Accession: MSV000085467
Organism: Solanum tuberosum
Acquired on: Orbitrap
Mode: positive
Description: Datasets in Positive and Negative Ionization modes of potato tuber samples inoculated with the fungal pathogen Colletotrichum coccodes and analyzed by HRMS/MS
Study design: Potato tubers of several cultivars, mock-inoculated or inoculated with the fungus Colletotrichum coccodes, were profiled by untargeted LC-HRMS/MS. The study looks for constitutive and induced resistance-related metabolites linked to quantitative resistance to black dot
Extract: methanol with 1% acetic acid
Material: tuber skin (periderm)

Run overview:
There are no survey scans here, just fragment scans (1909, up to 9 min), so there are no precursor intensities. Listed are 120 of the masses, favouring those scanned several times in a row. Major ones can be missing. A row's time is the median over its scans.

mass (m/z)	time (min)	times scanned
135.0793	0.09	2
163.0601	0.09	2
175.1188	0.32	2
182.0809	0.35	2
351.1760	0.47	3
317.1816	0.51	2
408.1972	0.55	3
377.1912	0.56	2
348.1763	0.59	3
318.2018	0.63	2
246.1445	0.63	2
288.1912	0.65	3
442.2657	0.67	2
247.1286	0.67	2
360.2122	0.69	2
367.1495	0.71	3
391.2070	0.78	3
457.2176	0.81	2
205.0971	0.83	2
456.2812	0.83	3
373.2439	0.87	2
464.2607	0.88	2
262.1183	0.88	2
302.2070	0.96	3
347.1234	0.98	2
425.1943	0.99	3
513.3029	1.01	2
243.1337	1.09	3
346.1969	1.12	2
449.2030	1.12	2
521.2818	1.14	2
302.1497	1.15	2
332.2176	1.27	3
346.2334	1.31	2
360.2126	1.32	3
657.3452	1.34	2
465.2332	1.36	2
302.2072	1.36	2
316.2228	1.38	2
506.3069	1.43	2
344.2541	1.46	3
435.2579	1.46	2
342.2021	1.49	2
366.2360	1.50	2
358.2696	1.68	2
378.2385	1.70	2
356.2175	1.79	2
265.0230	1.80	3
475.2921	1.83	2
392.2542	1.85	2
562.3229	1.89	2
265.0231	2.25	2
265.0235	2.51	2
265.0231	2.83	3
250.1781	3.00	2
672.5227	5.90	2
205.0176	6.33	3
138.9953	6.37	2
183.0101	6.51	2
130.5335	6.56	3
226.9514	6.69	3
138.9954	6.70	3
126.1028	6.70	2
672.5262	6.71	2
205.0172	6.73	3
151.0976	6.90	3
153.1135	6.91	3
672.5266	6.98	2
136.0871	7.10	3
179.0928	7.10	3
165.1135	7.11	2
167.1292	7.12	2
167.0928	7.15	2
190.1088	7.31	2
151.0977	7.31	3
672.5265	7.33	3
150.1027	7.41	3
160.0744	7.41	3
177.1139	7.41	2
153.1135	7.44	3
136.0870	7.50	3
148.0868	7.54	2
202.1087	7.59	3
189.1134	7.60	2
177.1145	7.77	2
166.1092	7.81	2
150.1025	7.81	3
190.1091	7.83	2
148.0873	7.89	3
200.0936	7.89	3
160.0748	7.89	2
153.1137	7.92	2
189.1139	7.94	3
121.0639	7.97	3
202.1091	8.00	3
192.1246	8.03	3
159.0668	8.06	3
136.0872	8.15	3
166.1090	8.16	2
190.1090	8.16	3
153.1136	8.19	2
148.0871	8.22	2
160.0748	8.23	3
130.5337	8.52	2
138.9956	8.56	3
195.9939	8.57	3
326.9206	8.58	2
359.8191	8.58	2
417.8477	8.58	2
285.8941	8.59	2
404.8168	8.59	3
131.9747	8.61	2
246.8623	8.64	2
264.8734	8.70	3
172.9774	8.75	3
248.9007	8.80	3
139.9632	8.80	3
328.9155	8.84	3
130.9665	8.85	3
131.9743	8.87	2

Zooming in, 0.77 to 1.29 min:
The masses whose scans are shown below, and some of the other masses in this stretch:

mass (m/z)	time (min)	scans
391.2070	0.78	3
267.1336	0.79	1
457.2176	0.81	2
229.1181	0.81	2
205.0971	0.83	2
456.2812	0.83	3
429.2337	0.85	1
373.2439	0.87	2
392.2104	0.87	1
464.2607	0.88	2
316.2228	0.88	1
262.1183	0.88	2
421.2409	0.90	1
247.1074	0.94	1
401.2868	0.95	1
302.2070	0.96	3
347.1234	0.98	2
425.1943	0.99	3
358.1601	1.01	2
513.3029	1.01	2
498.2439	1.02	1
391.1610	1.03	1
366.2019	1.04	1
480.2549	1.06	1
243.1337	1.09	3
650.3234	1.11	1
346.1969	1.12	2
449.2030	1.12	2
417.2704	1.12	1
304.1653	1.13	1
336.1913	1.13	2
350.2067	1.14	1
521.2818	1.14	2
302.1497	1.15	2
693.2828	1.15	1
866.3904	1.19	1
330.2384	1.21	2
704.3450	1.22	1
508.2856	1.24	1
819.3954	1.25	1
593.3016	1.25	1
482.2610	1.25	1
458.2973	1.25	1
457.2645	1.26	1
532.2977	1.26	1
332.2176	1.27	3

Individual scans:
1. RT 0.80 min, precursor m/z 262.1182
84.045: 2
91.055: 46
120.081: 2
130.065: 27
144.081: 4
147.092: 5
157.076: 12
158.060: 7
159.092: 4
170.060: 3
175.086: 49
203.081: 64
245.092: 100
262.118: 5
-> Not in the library, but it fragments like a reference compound (O=C(O)CNCc1c[nH]c2ccccc12) offset by +57.0215 = +C2H3NO. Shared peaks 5, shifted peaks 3. That gives C13H15N3O3 ([M+H]+). Treat the relationship as a lead only.

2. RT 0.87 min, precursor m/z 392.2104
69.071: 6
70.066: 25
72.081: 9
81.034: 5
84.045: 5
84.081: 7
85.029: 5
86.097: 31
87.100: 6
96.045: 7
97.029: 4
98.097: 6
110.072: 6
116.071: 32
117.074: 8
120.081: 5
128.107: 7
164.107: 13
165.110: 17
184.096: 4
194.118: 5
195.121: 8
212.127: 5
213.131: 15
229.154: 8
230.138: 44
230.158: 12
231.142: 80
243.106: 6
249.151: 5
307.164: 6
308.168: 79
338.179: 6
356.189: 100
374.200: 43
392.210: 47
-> Losses from the precursor: H2O to 374.200, 2 H2O to 356.189, C6H10O5 to 230.158. Best ion formula, uncertain: C17H31N2O8+. The selected precursor is its M+1 isotope peak.

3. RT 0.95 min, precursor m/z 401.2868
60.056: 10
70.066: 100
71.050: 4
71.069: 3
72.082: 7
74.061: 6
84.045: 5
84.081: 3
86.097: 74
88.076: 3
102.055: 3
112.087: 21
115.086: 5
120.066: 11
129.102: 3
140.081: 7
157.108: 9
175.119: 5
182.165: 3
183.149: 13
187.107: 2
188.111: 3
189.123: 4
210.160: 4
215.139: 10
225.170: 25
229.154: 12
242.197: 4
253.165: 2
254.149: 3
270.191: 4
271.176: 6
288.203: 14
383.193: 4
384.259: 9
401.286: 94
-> [M+H]+ of C18H36N6O4; a weak lead is Arg-Ile-Ile, CCC(C)C(NC(=O)C(NC(=O)C(N)CCCN=C(N)N)C(C)CC)C(=O)O or something close to it. Likely class: Polypeptides.
Possible structures for C18H36N6O4 [M+H]+ (probability):
Arg-Ile-Ile, CCC(C)C(NC(=O)C(NC(=O)C(N)CCCN=C(N)N)C(C)CC)C(=O)O (0.10)
Arg-Leu-Leu, CC(C)CC(NC(=O)C(CC(C)C)NC(=O)C(N)CCCN=C(N)N)C(=O)O (0.05)
Arg-Leu-Ile, CCC(C)C(NC(=O)C(CC(C)C)NC(=O)C(N)CCCN=C(N)N)C(=O)O (0.04)
other (0.81)

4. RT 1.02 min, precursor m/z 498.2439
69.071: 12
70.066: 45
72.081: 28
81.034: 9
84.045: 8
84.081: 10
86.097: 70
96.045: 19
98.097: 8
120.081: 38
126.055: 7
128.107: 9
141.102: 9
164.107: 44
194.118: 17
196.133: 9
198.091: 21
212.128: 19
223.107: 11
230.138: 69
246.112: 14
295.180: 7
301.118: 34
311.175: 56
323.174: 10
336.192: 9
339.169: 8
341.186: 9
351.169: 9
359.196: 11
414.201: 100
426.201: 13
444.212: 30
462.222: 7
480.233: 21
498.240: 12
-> Losses from the precursor: H2O to 480.233, 3 H2O to 444.212. Small ions: 164.107 C10H14NO+, 120.081 C8H10N+, 96.045 C5H6NO+, 86.097 C5H12N+, 84.081 C5H10N+. Commonly read as 120.081 (phenylalanine immonium), 86.097 (leucine or isoleucine immonium), though other structures fit.

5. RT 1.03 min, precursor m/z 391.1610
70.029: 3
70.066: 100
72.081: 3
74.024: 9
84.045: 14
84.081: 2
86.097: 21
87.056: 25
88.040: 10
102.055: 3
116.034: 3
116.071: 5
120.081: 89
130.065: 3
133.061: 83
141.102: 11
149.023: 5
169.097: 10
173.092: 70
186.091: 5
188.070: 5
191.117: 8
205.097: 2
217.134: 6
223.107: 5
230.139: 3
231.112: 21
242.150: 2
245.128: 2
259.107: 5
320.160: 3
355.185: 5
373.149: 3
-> Best ion formula, uncertain: C18H23N4O6+.

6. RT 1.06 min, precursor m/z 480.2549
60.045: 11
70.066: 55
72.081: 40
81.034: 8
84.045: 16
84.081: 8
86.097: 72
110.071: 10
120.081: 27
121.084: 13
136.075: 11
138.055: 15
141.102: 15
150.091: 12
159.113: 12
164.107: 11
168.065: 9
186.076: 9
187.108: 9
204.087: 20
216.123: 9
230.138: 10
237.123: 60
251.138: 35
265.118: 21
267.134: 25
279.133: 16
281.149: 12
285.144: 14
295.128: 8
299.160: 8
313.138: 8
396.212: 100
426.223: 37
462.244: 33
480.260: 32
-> Losses from the precursor: H2O to 462.244, 3 H2O to 426.223. Small ions: 159.113 C7H15N2O2+, 141.102 C7H13N2O+, 138.055 C7H8NO2+, 120.081 C8H10N+, 86.097 C5H12N+. Commonly read as 120.081 (phenylalanine immonium), 86.097 (leucine or isoleucine immonium), though other structures fit.

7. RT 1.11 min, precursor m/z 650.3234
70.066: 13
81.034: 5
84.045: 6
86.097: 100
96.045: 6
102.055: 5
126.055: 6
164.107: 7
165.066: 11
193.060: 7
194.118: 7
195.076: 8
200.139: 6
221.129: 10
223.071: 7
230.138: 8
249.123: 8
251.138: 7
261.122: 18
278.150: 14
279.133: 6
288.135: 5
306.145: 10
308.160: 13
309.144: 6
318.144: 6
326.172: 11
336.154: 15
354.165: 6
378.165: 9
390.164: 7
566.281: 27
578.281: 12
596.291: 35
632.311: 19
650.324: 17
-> Losses from the precursor: 3 H2O to 596.291. Small ions: 126.055 C6H8NO2+, 102.055 C4H8NO2+, 96.045 C5H6NO+, 86.097 C5H12N+. Commonly read as 86.097 (leucine or isoleucine immonium), though other structures fit.

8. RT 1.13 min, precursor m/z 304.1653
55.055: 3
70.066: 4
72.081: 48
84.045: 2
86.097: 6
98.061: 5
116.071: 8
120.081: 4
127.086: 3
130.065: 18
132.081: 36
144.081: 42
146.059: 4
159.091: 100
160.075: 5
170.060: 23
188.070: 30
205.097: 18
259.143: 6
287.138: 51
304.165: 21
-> Losses from the precursor: NH3 to 287.138. Likely tryptophylvaline, CC(C)C(NC(=O)C(N)Cc1c[nH]c2ccccc12)C(=O)O or a close isomer (C16H21N3O3, [M+H]+). Likely class: Carboxylic acids and derivatives.

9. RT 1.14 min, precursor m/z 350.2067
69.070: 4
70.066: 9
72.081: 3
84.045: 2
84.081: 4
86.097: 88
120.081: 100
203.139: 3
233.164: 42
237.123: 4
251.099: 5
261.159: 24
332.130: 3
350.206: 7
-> [M+H]+ of C18H27N3O4; a weak lead is Phe-Ile-Ala, CCC(C)C(NC(=O)C(N)Cc1ccccc1)C(=O)NC(C)C(=O)O or something close to it. Likely class: Polypeptides.
Possible structures for C18H27N3O4 [M+H]+ (probability):
Phe-Ile-Ala, CCC(C)C(NC(=O)C(N)Cc1ccccc1)C(=O)NC(C)C(=O)O (0.06)
Leu-Phe-Ala, CC(C)CC(N)C(=O)NC(Cc1ccccc1)C(=O)NC(C)C(=O)O (0.06)
Ile-Phe-Ala, CCC(C)C(N)C(=O)NC(Cc1ccccc1)C(=O)NC(C)C(=O)O (0.04)
Phe-Ala-Ile, CCC(C)C(NC(=O)C(C)NC(=O)C(N)Cc1ccccc1)C(=O)O (0.03)
other (0.81)

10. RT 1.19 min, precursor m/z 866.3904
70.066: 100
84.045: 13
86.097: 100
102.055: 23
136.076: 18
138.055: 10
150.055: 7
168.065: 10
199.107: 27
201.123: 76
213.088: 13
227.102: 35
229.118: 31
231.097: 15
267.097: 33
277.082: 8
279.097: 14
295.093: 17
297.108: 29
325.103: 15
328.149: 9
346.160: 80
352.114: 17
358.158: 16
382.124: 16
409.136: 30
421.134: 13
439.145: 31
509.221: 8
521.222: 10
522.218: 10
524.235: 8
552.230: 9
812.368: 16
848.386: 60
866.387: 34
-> Small ions: 138.055 C7H8NO2+, 136.076 C8H10NO+, 102.055 C4H8NO2+, 86.097 C5H12N+, 84.045 C4H6NO+. Commonly read as 136.076 (tyrosine immonium), 86.097 (leucine or isoleucine immonium), though other structures fit.

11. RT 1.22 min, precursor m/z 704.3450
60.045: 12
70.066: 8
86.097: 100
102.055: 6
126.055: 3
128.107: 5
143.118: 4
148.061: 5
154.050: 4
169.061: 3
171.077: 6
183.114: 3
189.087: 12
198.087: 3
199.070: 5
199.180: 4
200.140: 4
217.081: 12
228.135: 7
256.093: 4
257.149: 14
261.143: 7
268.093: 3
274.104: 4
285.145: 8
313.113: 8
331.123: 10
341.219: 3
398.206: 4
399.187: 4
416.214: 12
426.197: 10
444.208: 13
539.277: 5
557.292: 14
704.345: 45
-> Small ions: 171.077 C7H11N2O3+, 148.061 C5H10NO4+, 102.055 C4H8NO2+, 86.097 C5H12N+. Commonly read as 86.097 (leucine or isoleucine immonium), though other structures fit.

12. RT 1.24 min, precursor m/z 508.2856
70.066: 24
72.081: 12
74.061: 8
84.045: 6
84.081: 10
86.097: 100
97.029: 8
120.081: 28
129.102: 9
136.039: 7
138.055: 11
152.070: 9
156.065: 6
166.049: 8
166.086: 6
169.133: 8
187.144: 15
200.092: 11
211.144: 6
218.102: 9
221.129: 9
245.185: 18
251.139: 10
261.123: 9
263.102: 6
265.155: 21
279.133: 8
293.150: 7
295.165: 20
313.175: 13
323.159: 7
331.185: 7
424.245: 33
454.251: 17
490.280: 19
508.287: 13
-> Small ions: 138.055 C7H8NO2+, 120.081 C8H10N+, 86.097 C5H12N+, 72.081 C4H10N+, 70.066 C4H8N+. Commonly read as 120.081 (phenylalanine immonium), 86.097 (leucine or isoleucine immonium), 70.066 (proline immonium), though other structures fit. Formula candidates: C22H42N3O10+ 0.24.

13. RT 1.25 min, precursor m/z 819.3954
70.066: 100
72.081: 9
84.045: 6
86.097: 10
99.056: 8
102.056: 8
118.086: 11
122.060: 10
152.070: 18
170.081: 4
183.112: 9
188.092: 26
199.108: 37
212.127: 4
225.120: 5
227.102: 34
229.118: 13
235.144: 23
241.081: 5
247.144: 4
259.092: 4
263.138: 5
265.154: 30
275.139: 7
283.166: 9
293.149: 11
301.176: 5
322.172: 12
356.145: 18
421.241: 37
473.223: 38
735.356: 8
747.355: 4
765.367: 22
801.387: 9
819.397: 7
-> Small ions: 152.070 C8H10NO2+, 122.060 C7H8NO+, 118.086 C5H12NO2+, 99.056 C4H7N2O+, 86.097 C5H12N+.

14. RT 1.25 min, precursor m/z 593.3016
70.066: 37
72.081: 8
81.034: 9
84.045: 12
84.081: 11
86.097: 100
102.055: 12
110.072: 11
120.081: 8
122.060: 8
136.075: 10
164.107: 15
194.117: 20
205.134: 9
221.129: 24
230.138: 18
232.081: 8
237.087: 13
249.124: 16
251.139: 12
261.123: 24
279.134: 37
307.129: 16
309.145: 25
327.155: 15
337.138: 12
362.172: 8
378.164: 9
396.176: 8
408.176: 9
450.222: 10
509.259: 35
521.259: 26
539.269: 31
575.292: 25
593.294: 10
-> Losses from the precursor: H2O to 575.292. Small ions: 164.107 C10H14NO+, 110.072 C5H8N3+, 102.055 C4H8NO2+, 86.097 C5H12N+, 84.045 C4H6NO+. Commonly read as 86.097 (leucine or isoleucine immonium), though other structures fit.

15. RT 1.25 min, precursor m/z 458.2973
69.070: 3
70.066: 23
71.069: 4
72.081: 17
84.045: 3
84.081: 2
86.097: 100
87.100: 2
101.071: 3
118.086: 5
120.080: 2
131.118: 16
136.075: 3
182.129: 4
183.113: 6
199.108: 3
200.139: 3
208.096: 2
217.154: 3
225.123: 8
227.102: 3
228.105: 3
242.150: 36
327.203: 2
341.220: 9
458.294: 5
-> Likely formula C21H39N5O6 ([M+H]+, ion C21H40N5O6+). Likely class: Polypeptides.
Possible structures for C21H39N5O6 [M+H]+ (probability):
CCC(C)C(N)C(=O)NC(CCC(N)=O)C(=O)NC(C(=O)NC(C(=O)O)C(C)C)C(C)C (in silico) (0.06)
CC(C)CC(N)C(=O)NC(CCC(N)=O)C(=O)NC(C(=O)NC(C(=O)O)C(C)C)C(C)C (in silico) (0.04)
other (0.90)

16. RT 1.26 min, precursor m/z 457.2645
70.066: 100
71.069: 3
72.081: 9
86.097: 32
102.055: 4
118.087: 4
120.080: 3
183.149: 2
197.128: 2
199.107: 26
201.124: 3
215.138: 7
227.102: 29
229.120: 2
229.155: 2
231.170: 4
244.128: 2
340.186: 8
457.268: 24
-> Likely formula C21H36N4O7 ([M+H]+, ion C21H37N4O7+).

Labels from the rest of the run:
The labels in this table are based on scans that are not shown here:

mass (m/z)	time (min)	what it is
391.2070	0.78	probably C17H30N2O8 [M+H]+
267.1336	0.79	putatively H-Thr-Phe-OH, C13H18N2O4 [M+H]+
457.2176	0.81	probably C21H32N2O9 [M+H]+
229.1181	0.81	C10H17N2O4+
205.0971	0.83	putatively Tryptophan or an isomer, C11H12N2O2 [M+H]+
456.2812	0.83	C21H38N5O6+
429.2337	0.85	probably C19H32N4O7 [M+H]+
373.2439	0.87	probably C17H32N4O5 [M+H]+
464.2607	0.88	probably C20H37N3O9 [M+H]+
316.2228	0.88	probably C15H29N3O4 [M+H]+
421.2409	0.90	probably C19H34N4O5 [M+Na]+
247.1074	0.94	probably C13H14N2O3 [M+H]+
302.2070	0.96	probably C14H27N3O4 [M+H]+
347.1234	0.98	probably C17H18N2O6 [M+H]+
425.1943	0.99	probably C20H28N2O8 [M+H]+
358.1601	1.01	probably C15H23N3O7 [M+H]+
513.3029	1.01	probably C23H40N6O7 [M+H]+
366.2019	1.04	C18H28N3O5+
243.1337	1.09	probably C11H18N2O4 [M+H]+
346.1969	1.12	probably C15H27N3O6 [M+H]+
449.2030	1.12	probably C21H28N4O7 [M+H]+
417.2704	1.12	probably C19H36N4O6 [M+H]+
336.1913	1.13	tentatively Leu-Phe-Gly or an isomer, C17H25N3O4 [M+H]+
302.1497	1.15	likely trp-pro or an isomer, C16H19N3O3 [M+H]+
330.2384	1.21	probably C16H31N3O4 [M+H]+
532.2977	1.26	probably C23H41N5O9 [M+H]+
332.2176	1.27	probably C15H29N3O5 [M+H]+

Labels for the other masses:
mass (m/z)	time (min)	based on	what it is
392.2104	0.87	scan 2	perhaps an isotope peak of C17H31N2O8+
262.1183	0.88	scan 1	probably C13H15N3O3 [M+H]+
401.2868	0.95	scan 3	tentatively Arg-Ile-Ile or an isomer, C18H36N6O4 [M+H]+
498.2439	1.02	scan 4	unassigned
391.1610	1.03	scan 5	tentatively C18H23N4O6+
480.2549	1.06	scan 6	unassigned
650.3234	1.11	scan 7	unassigned
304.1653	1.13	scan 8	likely tryptophylvaline or an isomer, C16H21N3O3 [M+H]+
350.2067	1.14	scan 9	tentatively Phe-Ile-Ala or an isomer, C18H27N3O4 [M+H]+
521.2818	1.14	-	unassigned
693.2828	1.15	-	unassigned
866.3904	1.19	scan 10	unassigned
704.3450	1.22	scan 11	unassigned
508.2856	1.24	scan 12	unassigned
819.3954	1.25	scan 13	unassigned
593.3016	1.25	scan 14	unassigned
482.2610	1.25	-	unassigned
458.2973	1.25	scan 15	probably C21H39N5O6 [M+H]+
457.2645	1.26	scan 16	probably C21H36N4O7 [M+H]+